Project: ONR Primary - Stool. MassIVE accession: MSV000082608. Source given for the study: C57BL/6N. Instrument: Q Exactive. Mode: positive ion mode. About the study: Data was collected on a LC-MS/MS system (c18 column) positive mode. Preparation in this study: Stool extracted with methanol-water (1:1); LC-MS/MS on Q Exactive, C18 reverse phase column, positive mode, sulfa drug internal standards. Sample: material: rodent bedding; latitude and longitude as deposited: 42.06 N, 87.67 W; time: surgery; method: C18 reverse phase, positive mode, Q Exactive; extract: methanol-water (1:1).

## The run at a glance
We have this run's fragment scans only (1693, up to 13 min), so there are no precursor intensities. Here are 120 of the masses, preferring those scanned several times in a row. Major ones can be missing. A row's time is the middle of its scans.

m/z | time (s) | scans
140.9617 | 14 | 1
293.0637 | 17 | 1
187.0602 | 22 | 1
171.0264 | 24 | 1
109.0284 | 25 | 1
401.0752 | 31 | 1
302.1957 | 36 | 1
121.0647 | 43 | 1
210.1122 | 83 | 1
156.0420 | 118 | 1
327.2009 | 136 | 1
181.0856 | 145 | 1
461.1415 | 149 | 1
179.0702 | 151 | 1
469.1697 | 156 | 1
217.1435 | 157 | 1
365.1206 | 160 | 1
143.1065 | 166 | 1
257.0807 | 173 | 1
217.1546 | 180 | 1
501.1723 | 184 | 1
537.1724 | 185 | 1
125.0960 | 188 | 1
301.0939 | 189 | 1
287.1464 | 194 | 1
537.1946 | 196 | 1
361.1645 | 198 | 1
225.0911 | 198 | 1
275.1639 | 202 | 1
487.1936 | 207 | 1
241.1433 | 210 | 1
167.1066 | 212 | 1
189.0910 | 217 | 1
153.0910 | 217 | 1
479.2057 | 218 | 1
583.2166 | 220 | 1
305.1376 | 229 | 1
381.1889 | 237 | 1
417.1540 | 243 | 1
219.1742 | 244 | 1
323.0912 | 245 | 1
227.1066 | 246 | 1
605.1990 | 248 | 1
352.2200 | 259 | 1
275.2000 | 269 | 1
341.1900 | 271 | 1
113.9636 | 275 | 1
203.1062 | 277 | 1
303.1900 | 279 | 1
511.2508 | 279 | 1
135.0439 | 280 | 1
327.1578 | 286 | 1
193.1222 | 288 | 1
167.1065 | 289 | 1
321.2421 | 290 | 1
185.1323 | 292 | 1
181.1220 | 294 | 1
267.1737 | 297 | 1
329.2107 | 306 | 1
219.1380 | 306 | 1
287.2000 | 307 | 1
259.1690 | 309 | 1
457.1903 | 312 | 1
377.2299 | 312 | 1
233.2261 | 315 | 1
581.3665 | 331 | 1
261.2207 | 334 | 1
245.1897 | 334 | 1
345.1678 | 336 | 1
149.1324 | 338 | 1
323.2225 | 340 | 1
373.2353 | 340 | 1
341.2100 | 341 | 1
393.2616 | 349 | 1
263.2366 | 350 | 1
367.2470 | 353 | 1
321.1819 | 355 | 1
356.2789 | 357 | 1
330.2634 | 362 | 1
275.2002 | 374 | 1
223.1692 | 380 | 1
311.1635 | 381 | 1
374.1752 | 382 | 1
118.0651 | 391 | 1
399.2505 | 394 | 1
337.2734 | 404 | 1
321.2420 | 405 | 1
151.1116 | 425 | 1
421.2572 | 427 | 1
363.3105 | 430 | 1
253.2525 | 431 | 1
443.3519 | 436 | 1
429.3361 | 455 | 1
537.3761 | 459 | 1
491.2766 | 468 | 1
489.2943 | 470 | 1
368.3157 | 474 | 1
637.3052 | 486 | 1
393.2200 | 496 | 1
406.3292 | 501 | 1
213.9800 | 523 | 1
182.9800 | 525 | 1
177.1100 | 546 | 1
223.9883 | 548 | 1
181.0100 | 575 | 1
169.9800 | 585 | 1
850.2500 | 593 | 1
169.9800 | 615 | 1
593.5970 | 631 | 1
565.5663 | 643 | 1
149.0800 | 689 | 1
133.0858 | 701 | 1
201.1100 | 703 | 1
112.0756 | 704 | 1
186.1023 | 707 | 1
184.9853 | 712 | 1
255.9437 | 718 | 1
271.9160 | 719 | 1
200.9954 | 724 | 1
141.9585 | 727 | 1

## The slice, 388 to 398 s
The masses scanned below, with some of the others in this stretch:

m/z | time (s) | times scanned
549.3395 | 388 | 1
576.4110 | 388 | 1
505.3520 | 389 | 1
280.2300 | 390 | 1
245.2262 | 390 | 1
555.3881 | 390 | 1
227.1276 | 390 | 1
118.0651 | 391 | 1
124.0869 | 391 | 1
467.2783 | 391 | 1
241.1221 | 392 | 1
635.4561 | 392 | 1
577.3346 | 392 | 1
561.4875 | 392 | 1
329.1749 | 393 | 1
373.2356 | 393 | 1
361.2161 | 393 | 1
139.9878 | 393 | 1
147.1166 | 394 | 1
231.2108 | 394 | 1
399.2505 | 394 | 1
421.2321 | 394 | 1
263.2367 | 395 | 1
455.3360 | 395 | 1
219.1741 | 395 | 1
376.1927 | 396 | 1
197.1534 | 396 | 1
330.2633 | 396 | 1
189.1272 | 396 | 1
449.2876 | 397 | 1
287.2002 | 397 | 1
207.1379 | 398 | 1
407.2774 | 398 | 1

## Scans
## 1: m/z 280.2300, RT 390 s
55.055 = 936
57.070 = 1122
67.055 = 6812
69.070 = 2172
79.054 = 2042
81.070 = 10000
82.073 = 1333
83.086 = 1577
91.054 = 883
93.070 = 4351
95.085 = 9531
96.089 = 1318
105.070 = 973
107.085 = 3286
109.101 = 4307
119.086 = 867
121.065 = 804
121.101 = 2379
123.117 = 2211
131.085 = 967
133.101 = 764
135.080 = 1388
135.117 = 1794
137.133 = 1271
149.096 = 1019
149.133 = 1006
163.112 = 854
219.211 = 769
By mass alone: 79.054 C6H7+, 69.070 C5H9+, 67.055 C5H7+, 57.070 C4H9+.

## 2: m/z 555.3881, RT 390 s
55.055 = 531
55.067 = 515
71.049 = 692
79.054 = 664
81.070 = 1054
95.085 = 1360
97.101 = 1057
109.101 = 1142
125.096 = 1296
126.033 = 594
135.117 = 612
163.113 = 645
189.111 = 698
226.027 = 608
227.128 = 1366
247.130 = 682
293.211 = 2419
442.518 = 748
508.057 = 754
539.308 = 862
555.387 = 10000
By mass alone: 135.117 C10H15+, 125.096 C8H13O+, 109.101 C8H13+, 97.101 C7H13+, 95.085 C7H11+, 81.070 C6H9+, 79.054 C6H7+, 71.049 C4H7O+.

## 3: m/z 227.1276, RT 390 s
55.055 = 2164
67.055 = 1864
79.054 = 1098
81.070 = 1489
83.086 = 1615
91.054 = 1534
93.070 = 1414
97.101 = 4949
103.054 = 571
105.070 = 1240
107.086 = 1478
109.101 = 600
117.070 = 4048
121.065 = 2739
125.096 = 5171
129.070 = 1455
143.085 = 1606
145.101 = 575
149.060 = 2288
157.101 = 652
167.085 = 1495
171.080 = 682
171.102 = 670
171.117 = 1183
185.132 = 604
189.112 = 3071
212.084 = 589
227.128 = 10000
Tentative composition C12H19O4+. The call may need more than this one scan.
Annotated peaks: 227.128: C12H19O4+ precursor; 189.112: C9H17O4+; 171.102: C9H15O3+; 149.060: C9H9O2+; 145.101: C11H13+; 143.085: C11H11+; 129.070: C10H9+; 125.096: C8H13O+; 121.065: C8H9O+; 117.070: C9H9+; 109.101: C8H13+; 107.086: C8H11+; 105.070: C8H9+; 103.054: C8H7+; 97.101: C7H13+; 93.070: C7H9+; 91.054: C7H7+; 83.086: C6H11+; 81.070: C6H9+; 79.054: C6H7+; 67.055: C5H7+; 55.055: C4H7+

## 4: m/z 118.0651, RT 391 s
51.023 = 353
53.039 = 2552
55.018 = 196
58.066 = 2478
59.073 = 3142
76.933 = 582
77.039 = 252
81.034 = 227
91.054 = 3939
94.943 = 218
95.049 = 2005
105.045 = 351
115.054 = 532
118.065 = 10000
Ion formula C8H8N+; adduct and structure open.

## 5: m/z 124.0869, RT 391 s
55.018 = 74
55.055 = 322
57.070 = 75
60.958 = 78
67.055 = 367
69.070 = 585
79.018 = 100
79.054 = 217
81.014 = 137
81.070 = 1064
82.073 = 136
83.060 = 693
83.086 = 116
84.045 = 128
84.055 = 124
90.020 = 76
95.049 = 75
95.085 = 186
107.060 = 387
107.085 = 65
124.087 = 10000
Ion formula C6H10N3+; adduct and structure open.
Annotated peaks: 124.087: C6H10N3+ precursor; 107.060: C6H7N2+; 84.055: C3H6N3+; 83.060: C4H7N2+; 69.070: C5H9+; 67.055: C5H7+; 57.070: C4H9+; 55.055: C4H7+

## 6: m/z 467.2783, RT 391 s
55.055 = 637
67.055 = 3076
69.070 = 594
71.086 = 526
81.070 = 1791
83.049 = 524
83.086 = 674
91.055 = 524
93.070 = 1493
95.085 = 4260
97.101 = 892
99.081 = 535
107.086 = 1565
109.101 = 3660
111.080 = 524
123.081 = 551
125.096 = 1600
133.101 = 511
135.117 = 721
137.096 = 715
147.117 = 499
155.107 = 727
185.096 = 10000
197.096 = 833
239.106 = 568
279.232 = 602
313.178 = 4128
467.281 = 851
Tentative composition C29H39O5+.
Annotated peaks: 467.281: C29H39O5+ precursor; 279.232: C18H31O2+; 239.106: C16H15O2+; 197.096: C14H13O+; 185.096: C13H13O+; 155.107: C9H15O2+; 147.117: C11H15+; 137.096: C9H13O+; 135.117: C10H15+; 133.101: C10H13+; 125.096: C8H13O+; 123.081: C8H11O+; 111.080: C7H11O+; 109.101: C8H13+; 107.086: C8H11+; 99.081: C6H11O+; 97.101: C7H13+; 95.085: C7H11+; 93.070: C7H9+; 91.055: C7H7+; 83.086: C6H11+; 83.049: C5H7O+; 81.070: C6H9+; 71.086: C5H11+; 69.070: C5H9+; 67.055: C5H7+; 55.055: C4H7+

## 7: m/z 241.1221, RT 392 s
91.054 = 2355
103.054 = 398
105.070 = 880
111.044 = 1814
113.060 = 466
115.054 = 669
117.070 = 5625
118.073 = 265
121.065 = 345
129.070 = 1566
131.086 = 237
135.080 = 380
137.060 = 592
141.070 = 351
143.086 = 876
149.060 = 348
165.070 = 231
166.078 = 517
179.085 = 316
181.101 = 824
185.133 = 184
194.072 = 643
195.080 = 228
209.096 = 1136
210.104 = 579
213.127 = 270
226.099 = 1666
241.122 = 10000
Ion formula C16H17O2+; adduct and structure open.
Annotated peaks: 241.122: C16H17O2+ precursor; 226.099: C15H14O2+•; 213.127: C15H17O+; 210.104: C15H14O+•; 209.096: C15H13O+; 195.080: C14H11O+; 194.072: C14H10O+•; 181.101: C14H13+; 179.085: C14H11+; 165.070: C13H9+; 149.060: C9H9O2+; 143.086: C11H11+; 141.070: C11H9+; 137.060: C8H9O2+; 135.080: C9H11O+; 131.086: C10H11+; 129.070: C10H9+; 121.065: C8H9O+; 117.070: C9H9+; 115.054: C9H7+; 113.060: C6H9O2+; 111.044: C6H7O2+; 105.070: C8H9+; 103.054: C8H7+; 91.054: C7H7+

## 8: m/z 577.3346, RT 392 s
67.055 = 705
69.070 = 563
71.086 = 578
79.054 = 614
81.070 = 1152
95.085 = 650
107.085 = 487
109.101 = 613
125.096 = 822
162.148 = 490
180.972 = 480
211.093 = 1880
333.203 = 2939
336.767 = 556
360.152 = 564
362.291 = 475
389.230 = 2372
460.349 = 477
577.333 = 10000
Tentative composition C30H50NaO9+.
Annotated peaks: 577.333: C30H50NaO9+ precursor; 389.230: C21H34NaO5+; 333.203: C18H30NaO4+; 211.093: C9H16NaO4+; 125.096: C8H13O+; 109.101: C8H13+; 107.085: C8H11+; 95.085: C7H11+; 81.070: C6H9+; 79.054: C6H7+; 71.086: C5H11+; 69.070: C5H9+; 67.055: C5H7+

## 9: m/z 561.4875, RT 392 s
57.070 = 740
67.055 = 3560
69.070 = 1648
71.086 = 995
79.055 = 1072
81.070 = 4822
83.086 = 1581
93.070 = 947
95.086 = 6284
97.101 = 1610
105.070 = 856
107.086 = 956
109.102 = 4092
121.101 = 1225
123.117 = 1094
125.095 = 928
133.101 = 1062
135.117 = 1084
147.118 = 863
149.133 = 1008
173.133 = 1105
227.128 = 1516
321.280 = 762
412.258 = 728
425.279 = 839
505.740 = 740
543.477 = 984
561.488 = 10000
Ion formula C36H65O4+; adduct and structure open.
Annotated peaks: 561.488: C36H65O4+ precursor; 543.477: C36H63O3+; 321.280: C21H37O2+; 227.128: C12H19O4+; 173.133: C13H17+; 149.133: C11H17+; 147.118: C11H15+; 135.117: C10H15+; 133.101: C10H13+; 125.095: C8H13O+; 123.117: C9H15+; 121.101: C9H13+; 109.102: C8H13+; 107.086: C8H11+; 105.070: C8H9+; 97.101: C7H13+; 95.086: C7H11+; 93.070: C7H9+; 83.086: C6H11+; 81.070: C6H9+; 79.055: C6H7+; 71.086: C5H11+; 69.070: C5H9+; 67.055: C5H7+; 57.070: C4H9+

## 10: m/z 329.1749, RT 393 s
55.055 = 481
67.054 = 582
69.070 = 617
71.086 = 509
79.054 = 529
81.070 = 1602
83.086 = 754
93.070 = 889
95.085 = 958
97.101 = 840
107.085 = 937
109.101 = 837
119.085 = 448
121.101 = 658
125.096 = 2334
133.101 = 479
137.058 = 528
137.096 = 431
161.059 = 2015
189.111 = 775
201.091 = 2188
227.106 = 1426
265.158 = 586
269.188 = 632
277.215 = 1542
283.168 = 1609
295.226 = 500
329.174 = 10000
Ion formula C20H25O4+; adduct and structure open.
Annotated peaks: 329.174: C20H25O4+ precursor; 283.168: C19H23O2+; 227.106: C15H15O2+; 201.091: C13H13O2+; 189.111: C9H17O4+; 161.059: C10H9O2+; 137.096: C9H13O+; 133.101: C10H13+; 125.096: C8H13O+; 121.101: C9H13+; 119.085: C9H11+; 109.101: C8H13+; 107.085: C8H11+; 97.101: C7H13+; 95.085: C7H11+; 93.070: C7H9+; 83.086: C6H11+; 81.070: C6H9+; 79.054: C6H7+; 71.086: C5H11+; 69.070: C5H9+; 67.054: C5H7+; 55.055: C4H7+

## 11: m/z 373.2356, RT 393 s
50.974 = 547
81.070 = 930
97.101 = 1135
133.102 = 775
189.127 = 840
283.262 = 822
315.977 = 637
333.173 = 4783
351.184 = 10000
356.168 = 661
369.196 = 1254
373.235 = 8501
By mass alone: 97.101 C7H13+, 81.070 C6H9+.

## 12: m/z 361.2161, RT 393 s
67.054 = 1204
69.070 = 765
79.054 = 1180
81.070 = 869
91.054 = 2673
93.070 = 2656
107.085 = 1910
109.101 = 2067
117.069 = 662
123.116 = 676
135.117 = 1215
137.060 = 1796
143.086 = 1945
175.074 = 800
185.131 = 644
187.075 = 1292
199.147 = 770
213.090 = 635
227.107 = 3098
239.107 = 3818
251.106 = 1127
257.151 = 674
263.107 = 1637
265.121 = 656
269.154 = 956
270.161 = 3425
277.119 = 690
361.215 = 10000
Tentative formulas, best first: C25H29O2+ 0.89. Under C25H29O2+: fragments: 269.154 C18H21O2+, 263.107 C18H15O2+, 251.106 C17H15O2+, 239.107 C16H15O2+, 227.107 C15H15O2+, 187.075 C12H11O2+, 185.131 C14H17+, 143.086 C11H11+, 137.060 C8H9O2+, 135.117 C10H15+, 123.116 C9H15+, 117.069 C9H9+, 109.101 C8H13+, 107.085 C8H11+, 93.070 C7H9+, 91.054 C7H7+, 81.070 C6H9+, 79.054 C6H7+, 69.070 C5H9+, 67.054 C5H7+.

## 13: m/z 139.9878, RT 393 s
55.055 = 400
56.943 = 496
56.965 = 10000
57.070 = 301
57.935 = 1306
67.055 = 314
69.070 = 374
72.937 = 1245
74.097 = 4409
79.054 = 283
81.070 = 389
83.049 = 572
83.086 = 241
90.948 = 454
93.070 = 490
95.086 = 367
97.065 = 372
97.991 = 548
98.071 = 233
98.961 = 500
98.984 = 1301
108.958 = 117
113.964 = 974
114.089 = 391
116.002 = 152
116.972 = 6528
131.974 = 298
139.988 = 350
Likely inorganic or metal-containing ion.

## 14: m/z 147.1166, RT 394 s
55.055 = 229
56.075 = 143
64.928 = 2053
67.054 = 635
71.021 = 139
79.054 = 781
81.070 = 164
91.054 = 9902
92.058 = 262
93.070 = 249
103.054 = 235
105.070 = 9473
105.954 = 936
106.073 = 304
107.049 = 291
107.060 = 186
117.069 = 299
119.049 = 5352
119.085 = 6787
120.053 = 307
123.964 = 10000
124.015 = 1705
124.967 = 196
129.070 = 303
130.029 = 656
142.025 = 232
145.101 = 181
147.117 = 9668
Tentative composition C11H15+.
Annotated peaks: 147.117: C11H15+ precursor; 119.085: C9H11+; 105.070: C8H9+; 91.054: C7H7+; 79.054: C6H7+; 67.054: C5H7+

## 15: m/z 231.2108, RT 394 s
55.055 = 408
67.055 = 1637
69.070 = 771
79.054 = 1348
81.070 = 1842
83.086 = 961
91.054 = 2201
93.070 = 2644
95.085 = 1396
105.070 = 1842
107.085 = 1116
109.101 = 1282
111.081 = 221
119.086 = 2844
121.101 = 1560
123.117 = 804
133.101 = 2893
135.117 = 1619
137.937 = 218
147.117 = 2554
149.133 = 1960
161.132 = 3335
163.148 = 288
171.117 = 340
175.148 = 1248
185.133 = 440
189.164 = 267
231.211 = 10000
Ion formula C17H27+; adduct and structure open.
Annotated peaks: 231.211: C17H27+ precursor; 189.164: C14H21+; 175.148: C13H19+; 163.148: C12H19+; 161.132: C12H17+; 149.133: C11H17+; 147.117: C11H15+; 135.117: C10H15+; 133.101: C10H13+; 123.117: C9H15+; 121.101: C9H13+; 119.086: C9H11+; 109.101: C8H13+; 107.085: C8H11+; 105.070: C8H9+; 95.085: C7H11+; 93.070: C7H9+; 91.054: C7H7+; 83.086: C6H11+; 81.070: C6H9+; 79.054: C6H7+; 69.070: C5H9+; 67.055: C5H7+; 55.055: C4H7+

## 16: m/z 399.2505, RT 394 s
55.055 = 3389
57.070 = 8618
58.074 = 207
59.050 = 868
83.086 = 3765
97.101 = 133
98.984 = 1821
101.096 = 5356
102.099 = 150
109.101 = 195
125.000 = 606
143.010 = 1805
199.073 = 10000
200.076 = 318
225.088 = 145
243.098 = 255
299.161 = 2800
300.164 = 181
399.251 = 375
[M+H]+ of C18H39O7P: Tri(butoxyethyl)phosphate, CCCCOCCOP(=O)(OCCOCCCC)OCCOCCCC. Class: Organic phosphoric acids and derivatives.
Possible structures for C18H39O7P [M+H]+ (probability): Tri(butoxyethyl)phosphate, CCCCOCCOP(=O)(OCCOCCCC)OCCOCCCC, p=0.97; not listed, p=0.03
Annotated peaks: 399.251: C18H40O7P+ precursor; 299.161: C12H28O6P+ (piece *OP(=O)(OCCOCCCC)OCCOCCCC); 199.073: C6H16O5P+; 143.010: C2H8O5P+; 125.000: C2H6O4P+; 101.096: C6H13O+ (piece *CCOCCCC); 98.984: H4O4P+; 83.086: C6H11+; 59.050: C3H7O+; 57.070: C4H9+ (piece *CCCC); 55.055: C4H7+

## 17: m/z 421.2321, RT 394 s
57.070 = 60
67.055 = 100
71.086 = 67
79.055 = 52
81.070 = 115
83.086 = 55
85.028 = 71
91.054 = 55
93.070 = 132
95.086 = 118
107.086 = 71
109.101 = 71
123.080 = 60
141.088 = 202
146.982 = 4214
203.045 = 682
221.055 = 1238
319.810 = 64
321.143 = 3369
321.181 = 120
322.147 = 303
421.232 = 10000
Elutes with scan 16, and the two masses fit one molecule, C18H39O7P, as [M+H]+ there and [M+Na]+ here. So this ion is probably C18H39NaO7P+.
Possible structures for C18H39O7P [M+Na]+ (probability): Tri(butoxyethyl)phosphate, CCCCOCCOP(=O)(OCCOCCCC)OCCOCCCC, p=0.17; not listed, p=0.83
Annotated peaks: 421.232: C18H39NaO7P+ precursor; 321.143: C12H27NaO6P+; 221.055: C6H15NaO5P+; 203.045: C6H13NaO4P+; 146.982: C2H5NaO4P+; 141.088: C6H14NaO2+

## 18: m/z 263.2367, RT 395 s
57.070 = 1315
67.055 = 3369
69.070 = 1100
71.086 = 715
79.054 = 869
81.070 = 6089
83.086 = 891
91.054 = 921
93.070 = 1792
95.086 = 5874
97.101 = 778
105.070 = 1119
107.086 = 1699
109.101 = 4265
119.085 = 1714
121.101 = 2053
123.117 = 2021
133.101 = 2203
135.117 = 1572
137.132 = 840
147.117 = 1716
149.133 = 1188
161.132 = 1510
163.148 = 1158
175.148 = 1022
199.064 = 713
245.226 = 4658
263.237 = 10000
Ion formula C18H31O+; adduct and structure open.
Annotated peaks: 263.237: C18H31O+ precursor; 245.226: C18H29+; 175.148: C13H19+; 163.148: C12H19+; 161.132: C12H17+; 149.133: C11H17+; 147.117: C11H15+; 137.132: C10H17+; 135.117: C10H15+; 133.101: C10H13+; 123.117: C9H15+; 121.101: C9H13+; 119.085: C9H11+; 109.101: C8H13+; 107.086: C8H11+; 105.070: C8H9+; 97.101: C7H13+; 95.086: C7H11+; 93.070: C7H9+; 91.054: C7H7+; 83.086: C6H11+; 81.070: C6H9+; 79.054: C6H7+; 71.086: C5H11+; 69.070: C5H9+; 67.055: C5H7+; 57.070: C4H9+

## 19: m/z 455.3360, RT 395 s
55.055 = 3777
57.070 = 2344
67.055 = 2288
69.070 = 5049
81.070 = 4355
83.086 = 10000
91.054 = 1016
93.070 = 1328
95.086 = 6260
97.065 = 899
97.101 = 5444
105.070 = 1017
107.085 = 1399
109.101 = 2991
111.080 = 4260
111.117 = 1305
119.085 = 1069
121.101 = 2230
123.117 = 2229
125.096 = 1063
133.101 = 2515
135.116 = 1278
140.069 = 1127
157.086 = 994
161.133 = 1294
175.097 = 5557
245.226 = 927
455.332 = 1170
C26H47O6+ fits the precursor's mass; [M+H]+ of C26H46O6. Structure not assigned.
Annotated peaks: 455.332: C26H47O6+ precursor; 245.226: C18H29+; 175.097: C8H15O4+; 161.133: C12H17+; 157.086: C8H13O3+; 135.116: C10H15+; 133.101: C10H13+; 125.096: C8H13O+; 123.117: C9H15+; 121.101: C9H13+; 119.085: C9H11+; 111.117: C8H15+; 111.080: C7H11O+; 109.101: C8H13+; 107.085: C8H11+; 105.070: C8H9+; 97.101: C7H13+; 97.065: C6H9O+; 95.086: C7H11+; 93.070: C7H9+; 91.054: C7H7+; 83.086: C6H11+; 81.070: C6H9+; 69.070: C5H9+; 67.055: C5H7+; 57.070: C4H9+; 55.055: C4H7+

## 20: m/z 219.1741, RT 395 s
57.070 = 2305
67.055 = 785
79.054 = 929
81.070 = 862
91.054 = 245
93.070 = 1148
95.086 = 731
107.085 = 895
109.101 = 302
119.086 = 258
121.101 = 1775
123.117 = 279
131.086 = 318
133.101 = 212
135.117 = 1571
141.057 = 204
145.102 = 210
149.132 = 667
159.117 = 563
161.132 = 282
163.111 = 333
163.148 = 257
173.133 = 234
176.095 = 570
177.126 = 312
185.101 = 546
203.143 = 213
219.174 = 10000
Ion formula C15H23O+; adduct and structure open.
Annotated peaks: 219.174: C15H23O+ precursor; 203.143: C14H19O+; 173.133: C13H17+; 163.148: C12H19+; 163.111: C11H15O+; 161.132: C12H17+; 159.117: C12H15+; 149.132: C11H17+; 145.102: C11H13+; 135.117: C10H15+; 133.101: C10H13+; 131.086: C10H11+; 123.117: C9H15+; 121.101: C9H13+; 119.086: C9H11+; 109.101: C8H13+; 107.085: C8H11+; 95.086: C7H11+; 93.070: C7H9+; 91.054: C7H7+; 81.070: C6H9+; 79.054: C6H7+; 67.055: C5H7+; 57.070: C4H9+

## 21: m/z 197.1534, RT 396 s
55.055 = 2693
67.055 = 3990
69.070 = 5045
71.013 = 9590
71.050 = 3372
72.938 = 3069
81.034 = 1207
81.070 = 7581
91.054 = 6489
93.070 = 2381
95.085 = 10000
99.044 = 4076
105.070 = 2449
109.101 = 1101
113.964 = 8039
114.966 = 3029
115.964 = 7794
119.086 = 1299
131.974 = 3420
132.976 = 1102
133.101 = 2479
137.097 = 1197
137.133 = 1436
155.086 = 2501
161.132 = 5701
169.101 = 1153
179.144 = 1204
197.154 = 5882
Ion formula C12H21O2+; adduct and structure open.
Annotated peaks: 197.154: C12H21O2+ precursor; 179.144: C12H19O+; 161.132: C12H17+; 137.133: C10H17+; 137.097: C9H13O+; 133.101: C10H13+; 119.086: C9H11+; 109.101: C8H13+; 105.070: C8H9+; 99.044: C5H7O2+; 95.085: C7H11+; 93.070: C7H9+; 91.054: C7H7+; 81.070: C6H9+; 81.034: C5H5O+; 71.050: C4H7O+; 71.013: C3H3O2+; 69.070: C5H9+; 67.055: C5H7+; 55.055: C4H7+

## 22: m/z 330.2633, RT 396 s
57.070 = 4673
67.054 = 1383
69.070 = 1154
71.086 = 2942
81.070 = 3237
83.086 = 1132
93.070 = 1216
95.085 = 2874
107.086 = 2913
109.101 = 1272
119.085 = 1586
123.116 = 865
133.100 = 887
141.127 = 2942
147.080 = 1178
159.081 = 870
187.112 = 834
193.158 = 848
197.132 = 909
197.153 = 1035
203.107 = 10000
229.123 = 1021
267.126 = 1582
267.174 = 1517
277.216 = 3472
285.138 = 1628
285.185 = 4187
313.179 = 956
Ion C18H36NO4+, likely [M+NH4]+ of C18H32O4; structure open.
Possible structures for C18H32O4 [M+NH4]+ (probability): 9,10-Dioxo-octadecanoic acid, CCCCCCCCC(=O)C(=O)CCCCCCCC(=O)O, p=0.31; not listed, p=0.69
Annotated peaks: 277.216: C18H29O2+; 197.153: C12H21O2+; 159.081: C11H11O+; 147.080: C10H11O+; 141.127: C9H17O+; 133.100: C10H13+; 123.116: C9H15+; 119.085: C9H11+; 109.101: C8H13+; 107.086: C8H11+; 95.085: C7H11+; 93.070: C7H9+; 83.086: C6H11+; 81.070: C6H9+; 71.086: C5H11+; 69.070: C5H9+; 67.054: C5H7+; 57.070: C4H9+

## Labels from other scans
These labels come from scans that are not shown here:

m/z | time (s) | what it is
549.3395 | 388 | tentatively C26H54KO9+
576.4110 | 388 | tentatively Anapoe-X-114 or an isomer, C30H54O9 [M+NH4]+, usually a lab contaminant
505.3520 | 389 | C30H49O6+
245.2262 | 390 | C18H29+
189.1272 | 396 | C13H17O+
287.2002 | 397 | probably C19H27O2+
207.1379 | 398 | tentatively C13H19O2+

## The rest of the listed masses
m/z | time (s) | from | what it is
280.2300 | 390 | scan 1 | unknown
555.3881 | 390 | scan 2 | unknown
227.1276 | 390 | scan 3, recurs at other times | tentatively C12H19O4+ (perhaps background, or a peak's tail)
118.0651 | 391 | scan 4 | probably C8H8N+
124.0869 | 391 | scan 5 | C6H10N3+
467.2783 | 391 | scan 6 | tentatively C29H39O5+
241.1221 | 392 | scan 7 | C16H17O2+
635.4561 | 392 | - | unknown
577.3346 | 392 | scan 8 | tentatively C30H50NaO9+
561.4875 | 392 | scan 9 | C36H65O4+
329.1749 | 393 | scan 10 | C20H25O4+
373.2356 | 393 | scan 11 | unknown
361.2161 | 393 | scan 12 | unknown
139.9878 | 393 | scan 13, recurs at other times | probably an inorganic or metal-containing ion (perhaps background, or a peak's tail)
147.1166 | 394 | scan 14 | tentatively C11H15+
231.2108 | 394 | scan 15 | C17H27+
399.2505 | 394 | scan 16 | Tri(butoxyethyl)phosphate, C18H39O7P [M+H]+, usually a lab contaminant
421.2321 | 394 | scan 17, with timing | probably [M+Na]+ of the molecule that gives 399.2505 (Tri(butoxyethyl)phosphate), usually a lab contaminant
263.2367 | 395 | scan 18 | C18H31O+
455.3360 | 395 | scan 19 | probably C26H46O6 [M+H]+
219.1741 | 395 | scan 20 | C15H23O+
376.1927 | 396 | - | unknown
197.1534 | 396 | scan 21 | C12H21O2+
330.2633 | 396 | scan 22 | probably C18H32O4 [M+NH4]+
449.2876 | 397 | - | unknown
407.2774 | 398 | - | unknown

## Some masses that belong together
- At 394 s, 2 masses probably come from one molecule, Tri(butoxyethyl)phosphate (C18H39O7P), usually a lab contaminant: 399.2505 [M+H]+ and 421.2321 [M+Na]+.